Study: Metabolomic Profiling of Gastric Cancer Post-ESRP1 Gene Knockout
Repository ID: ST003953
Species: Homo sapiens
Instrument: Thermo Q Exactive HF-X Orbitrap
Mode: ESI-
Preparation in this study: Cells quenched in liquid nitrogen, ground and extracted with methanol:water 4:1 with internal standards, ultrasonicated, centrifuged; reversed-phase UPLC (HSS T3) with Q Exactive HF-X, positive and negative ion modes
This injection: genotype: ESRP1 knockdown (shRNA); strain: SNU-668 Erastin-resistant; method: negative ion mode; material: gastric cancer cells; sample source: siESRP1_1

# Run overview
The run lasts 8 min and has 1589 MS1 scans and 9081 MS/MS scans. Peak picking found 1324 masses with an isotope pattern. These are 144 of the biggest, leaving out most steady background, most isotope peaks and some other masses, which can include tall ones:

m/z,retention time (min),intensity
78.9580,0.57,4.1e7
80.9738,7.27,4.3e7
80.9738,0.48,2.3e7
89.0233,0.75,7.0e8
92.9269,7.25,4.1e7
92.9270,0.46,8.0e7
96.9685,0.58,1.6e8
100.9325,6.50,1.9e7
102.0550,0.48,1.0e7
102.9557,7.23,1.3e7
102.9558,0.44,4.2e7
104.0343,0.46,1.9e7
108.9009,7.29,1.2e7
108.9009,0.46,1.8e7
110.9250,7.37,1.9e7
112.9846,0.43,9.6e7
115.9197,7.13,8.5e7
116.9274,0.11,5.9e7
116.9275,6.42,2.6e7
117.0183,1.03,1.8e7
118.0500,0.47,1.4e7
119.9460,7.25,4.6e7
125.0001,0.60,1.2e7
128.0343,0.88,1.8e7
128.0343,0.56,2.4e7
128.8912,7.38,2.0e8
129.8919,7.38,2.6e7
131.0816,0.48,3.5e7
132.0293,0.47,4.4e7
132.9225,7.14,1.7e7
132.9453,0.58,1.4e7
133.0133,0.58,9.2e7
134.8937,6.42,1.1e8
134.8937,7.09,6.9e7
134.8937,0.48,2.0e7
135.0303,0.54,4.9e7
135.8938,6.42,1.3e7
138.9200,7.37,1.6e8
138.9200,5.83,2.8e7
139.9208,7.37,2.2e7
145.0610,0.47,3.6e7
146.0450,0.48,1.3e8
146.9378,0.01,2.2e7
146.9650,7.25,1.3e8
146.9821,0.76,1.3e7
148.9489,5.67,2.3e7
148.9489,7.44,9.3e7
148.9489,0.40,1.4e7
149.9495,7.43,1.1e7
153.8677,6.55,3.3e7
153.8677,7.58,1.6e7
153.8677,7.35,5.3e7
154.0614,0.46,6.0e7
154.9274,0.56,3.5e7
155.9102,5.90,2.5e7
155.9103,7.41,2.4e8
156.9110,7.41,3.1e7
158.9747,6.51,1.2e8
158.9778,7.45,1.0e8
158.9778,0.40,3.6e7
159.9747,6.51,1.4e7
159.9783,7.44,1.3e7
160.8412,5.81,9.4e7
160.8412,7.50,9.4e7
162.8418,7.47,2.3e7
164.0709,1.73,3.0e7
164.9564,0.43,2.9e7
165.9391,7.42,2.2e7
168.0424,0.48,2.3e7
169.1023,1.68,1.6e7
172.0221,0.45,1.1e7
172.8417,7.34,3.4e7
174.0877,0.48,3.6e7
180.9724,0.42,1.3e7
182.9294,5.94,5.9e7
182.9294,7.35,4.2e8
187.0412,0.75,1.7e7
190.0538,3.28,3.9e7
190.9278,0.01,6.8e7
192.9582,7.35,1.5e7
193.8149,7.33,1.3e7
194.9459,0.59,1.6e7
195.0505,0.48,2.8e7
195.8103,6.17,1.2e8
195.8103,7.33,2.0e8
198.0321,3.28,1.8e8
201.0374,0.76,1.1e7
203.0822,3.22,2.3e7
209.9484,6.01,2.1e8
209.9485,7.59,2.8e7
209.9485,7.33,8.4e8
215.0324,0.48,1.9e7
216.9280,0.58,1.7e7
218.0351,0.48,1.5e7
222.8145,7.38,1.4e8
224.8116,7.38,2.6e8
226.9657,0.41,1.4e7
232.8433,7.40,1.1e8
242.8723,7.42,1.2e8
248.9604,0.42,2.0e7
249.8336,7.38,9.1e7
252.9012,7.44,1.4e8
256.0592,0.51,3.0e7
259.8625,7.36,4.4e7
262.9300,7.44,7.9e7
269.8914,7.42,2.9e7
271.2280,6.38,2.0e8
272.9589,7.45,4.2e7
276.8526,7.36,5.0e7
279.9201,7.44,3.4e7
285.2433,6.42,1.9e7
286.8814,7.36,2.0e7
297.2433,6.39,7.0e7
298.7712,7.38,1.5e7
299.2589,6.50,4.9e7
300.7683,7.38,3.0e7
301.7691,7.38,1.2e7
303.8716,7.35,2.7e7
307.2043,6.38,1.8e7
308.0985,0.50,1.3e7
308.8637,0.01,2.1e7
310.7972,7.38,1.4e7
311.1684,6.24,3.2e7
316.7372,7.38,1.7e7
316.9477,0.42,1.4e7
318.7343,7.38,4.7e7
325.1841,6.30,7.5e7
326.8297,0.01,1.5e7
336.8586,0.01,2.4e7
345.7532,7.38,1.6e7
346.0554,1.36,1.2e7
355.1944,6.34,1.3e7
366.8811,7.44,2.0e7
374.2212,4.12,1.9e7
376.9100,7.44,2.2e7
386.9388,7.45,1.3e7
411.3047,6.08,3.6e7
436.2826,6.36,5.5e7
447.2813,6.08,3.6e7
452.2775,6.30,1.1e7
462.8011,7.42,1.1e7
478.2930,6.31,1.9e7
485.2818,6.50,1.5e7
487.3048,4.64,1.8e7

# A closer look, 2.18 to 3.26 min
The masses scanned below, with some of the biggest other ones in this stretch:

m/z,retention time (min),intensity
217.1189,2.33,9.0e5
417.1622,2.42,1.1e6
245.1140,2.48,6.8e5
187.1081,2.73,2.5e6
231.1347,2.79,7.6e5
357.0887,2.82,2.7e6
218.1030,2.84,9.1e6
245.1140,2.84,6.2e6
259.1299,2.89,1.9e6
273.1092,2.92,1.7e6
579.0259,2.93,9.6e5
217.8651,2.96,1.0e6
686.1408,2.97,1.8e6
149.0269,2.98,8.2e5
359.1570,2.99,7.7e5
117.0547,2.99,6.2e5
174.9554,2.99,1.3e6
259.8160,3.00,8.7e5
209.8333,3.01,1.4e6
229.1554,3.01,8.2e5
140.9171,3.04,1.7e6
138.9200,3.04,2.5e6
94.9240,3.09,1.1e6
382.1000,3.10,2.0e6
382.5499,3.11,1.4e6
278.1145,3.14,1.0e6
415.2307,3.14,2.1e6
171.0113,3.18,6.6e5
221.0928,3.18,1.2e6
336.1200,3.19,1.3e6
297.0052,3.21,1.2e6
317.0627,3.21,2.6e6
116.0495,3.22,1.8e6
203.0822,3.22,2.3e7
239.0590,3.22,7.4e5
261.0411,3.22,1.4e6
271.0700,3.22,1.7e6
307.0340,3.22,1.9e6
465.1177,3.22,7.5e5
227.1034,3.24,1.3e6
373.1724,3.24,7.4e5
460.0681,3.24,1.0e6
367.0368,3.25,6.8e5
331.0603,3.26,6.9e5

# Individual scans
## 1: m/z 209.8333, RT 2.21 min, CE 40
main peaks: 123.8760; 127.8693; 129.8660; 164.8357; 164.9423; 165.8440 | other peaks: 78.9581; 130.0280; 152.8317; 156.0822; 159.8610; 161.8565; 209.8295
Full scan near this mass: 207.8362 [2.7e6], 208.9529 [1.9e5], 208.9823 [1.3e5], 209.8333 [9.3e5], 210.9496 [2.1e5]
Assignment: Likely inorganic or metal-containing ion.

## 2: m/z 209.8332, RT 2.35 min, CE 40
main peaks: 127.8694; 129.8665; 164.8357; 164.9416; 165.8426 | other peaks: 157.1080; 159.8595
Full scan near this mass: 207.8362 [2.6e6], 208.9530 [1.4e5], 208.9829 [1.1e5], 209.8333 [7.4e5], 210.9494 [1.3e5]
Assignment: Likely inorganic or metal-containing ion.

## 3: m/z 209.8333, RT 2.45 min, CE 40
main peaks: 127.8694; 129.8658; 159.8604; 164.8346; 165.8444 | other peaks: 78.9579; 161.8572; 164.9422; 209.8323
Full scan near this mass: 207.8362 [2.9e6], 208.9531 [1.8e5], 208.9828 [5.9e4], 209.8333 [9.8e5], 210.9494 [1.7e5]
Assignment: Likely inorganic or metal-containing ion.

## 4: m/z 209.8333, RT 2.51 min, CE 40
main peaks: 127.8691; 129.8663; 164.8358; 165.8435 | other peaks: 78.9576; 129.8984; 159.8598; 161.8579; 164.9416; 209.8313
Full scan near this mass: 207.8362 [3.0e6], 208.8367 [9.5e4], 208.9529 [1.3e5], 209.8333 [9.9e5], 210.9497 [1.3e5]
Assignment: Likely inorganic or metal-containing ion.

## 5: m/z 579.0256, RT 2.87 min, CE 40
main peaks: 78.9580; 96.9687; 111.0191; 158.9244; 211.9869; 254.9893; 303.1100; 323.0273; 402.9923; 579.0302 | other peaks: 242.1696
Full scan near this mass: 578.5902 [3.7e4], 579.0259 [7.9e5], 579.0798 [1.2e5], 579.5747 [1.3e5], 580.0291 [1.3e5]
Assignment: Likely Uridine 5'-diphosphoglucuronic acid, O=C(O)C1OC(OP(=O)(O)OP(=O)(O)OCC2OC(n3ccc(=O)[nH]c3=O)C(O)C2O)C(O)C(O)C1O or a close isomer (C15H22N2O18P2, [M-H]-).
Assigned peaks:
- m/z 78.9580 O3P-
- m/z 96.9687 H2O4P-
- m/z 111.0191 C4H3N2O2-
- m/z 211.9869 C4H8NO5P2-
- m/z 254.9893 C6H8O9P-
- m/z 402.9923 C9H13N2O12P2-

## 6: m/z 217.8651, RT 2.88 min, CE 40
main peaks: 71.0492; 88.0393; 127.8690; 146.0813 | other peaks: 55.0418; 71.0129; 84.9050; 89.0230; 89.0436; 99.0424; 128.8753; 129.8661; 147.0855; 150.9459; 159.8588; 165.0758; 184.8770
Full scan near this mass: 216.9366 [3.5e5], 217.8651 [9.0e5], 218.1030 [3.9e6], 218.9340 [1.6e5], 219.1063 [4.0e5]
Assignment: Likely inorganic or metal-containing ion. A better scan would help confirm this. The spectrum may be mixed.

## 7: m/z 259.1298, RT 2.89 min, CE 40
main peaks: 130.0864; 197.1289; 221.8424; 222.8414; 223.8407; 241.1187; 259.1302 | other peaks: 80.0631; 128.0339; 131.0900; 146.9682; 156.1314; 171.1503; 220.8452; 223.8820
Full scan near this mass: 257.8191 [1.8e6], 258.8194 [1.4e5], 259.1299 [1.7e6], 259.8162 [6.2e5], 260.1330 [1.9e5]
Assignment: Ion C11H19N2O5-, likely [M-H]- of C11H20N2O5; structure open.

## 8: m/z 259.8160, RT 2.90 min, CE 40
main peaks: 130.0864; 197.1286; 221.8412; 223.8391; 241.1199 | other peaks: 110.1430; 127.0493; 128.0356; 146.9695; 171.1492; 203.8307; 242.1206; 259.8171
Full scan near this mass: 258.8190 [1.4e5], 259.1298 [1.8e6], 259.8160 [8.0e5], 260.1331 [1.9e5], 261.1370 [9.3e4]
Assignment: Mass differences fit HCl to 223.8391. Formula: undetermined. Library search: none. The spectrum may be mixed.

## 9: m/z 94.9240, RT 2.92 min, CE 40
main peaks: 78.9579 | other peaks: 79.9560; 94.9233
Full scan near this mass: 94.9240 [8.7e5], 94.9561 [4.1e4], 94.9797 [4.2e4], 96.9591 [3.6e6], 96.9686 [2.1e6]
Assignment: Likely inorganic or metal-containing ion. A better scan would help confirm this.

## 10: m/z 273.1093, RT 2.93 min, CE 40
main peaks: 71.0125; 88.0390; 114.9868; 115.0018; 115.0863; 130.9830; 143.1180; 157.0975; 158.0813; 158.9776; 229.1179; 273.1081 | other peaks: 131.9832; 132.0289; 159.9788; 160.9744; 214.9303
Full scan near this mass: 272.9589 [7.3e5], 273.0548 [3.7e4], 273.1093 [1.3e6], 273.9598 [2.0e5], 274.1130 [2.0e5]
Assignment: Composition C11H17N2O6-; not identified further.

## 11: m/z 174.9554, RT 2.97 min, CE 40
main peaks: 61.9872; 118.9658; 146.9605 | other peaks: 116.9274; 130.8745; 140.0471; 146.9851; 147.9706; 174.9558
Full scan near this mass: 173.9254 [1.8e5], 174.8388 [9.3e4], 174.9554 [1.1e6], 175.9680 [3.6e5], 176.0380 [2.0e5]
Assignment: Likely inorganic or metal-containing ion.

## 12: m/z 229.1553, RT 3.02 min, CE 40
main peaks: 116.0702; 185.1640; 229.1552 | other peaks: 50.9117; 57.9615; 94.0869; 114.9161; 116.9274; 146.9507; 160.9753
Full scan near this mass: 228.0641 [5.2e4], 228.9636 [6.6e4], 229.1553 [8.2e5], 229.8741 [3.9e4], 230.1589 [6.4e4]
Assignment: Ion C11H21N2O3-, likely [M-H]- of C11H22N2O3; structure open.

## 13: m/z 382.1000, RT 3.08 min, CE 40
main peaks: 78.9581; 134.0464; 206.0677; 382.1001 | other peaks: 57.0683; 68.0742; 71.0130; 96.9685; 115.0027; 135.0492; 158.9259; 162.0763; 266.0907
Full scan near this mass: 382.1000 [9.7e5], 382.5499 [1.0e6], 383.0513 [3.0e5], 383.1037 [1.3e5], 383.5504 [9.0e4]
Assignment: [M-H]- of C14H17N5O8; best candidate, uncertain: S-N6-succinyladenosine, O=C(O)CC(Nc1ncnc2c1ncn2C1OC(CO)C(O)C1O)C(=O)O. The spectrum may be mixed.
Ranked candidates for C14H17N5O8 [M-H]-:
- S-N6-succinyladenosine, O=C(O)CC(Nc1ncnc2c1ncn2C1OC(CO)C(O)C1O)C(=O)O: 0.68
- other: 0.32
Assigned peaks:
- m/z 71.0130 C3H3O2-
- m/z 115.0027 C4H3O4-
- m/z 134.0464 C5H4N5-
- m/z 162.0763 C6H12NO4-
- m/z 206.0677 C8H8N5O2-
- m/z 382.1001 C14H16N5O8- precursor

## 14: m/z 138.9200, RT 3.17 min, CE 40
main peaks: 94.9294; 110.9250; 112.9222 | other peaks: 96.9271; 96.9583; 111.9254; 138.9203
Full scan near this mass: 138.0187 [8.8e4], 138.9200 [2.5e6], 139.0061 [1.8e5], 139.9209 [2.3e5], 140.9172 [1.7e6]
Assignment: Likely inorganic or metal-containing ion.

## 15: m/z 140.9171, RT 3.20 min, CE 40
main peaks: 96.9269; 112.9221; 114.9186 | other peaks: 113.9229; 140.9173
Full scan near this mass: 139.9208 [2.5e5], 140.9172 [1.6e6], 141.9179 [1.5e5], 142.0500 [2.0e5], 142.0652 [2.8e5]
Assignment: Likely inorganic or metal-containing ion.

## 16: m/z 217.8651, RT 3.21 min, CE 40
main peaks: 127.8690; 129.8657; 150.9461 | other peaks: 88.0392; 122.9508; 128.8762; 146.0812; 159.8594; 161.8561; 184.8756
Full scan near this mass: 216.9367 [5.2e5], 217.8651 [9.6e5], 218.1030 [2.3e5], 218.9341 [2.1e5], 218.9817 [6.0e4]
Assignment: Likely inorganic or metal-containing ion.

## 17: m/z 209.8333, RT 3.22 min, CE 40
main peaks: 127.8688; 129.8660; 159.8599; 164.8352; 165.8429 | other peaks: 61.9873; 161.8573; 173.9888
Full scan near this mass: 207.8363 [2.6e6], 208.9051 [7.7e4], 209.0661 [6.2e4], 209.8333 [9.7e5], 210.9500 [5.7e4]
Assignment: Likely inorganic or metal-containing ion.

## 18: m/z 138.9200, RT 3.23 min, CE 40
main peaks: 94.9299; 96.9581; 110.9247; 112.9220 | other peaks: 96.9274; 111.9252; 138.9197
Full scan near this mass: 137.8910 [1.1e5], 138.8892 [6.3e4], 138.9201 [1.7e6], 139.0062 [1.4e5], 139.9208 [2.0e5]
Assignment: Likely inorganic or metal-containing ion.

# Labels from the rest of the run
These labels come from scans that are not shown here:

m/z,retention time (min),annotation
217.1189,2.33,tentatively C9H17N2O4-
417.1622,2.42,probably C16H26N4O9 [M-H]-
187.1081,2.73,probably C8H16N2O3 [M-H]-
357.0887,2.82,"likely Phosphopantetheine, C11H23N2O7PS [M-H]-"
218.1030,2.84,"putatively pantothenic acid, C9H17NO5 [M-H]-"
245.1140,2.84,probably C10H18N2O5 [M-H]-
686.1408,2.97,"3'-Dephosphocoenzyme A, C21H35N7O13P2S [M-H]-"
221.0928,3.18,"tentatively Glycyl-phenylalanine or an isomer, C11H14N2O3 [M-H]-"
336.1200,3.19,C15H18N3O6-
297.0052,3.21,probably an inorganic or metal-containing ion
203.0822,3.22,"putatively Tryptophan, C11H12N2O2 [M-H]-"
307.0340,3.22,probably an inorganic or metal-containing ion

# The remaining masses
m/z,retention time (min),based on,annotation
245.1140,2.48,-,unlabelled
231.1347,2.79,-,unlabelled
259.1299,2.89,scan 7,probably C11H20N2O5 [M-H]-
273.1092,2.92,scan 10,probably C11H17N2O6-
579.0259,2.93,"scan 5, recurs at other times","likely Uridine 5'-diphosphoglucuronic acid or an isomer, C15H22N2O18P2 [M-H]- (perhaps background, or a peak's tail)"
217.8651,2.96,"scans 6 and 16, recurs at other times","probably an inorganic or metal-containing ion (perhaps background, or a peak's tail)"
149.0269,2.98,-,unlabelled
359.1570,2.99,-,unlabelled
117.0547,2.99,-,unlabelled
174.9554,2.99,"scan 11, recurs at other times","probably an inorganic or metal-containing ion (perhaps background, or a peak's tail)"
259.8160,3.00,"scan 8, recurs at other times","unlabelled (perhaps background, or a peak's tail)"
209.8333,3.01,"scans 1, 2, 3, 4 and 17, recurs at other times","probably an inorganic or metal-containing ion (perhaps background, or a peak's tail)"
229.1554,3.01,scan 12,probably C11H22N2O3 [M-H]-
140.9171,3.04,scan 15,probably an inorganic or metal-containing ion
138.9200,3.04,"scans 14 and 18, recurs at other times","probably an inorganic or metal-containing ion (perhaps background, or a peak's tail)"
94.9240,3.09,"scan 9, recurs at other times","probably an inorganic or metal-containing ion (perhaps background, or a peak's tail)"
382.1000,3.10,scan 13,"tentatively S-N6-succinyladenosine, C14H17N5O8 [M-H]- (the spectrum may be mixed)"
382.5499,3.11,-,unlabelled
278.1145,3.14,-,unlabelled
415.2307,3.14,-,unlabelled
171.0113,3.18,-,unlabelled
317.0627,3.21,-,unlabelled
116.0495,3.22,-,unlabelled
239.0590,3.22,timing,probably [M+Cl]- of the molecule that gives 203.0822 (putatively Tryptophan)
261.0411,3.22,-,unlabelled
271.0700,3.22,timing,probably [M-H+HCOONa]- of the molecule that gives 203.0822 (putatively Tryptophan)
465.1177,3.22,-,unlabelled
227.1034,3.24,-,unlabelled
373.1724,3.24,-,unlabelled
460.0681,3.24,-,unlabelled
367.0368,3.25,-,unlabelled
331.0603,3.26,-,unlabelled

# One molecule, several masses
- At 3.22 min, 3 masses probably come from one molecule, putatively Tryptophan (C11H12N2O2): 203.0822 [M-H]-, 239.0590 [M+Cl]- and 271.0700 [M-H+HCOONa]-.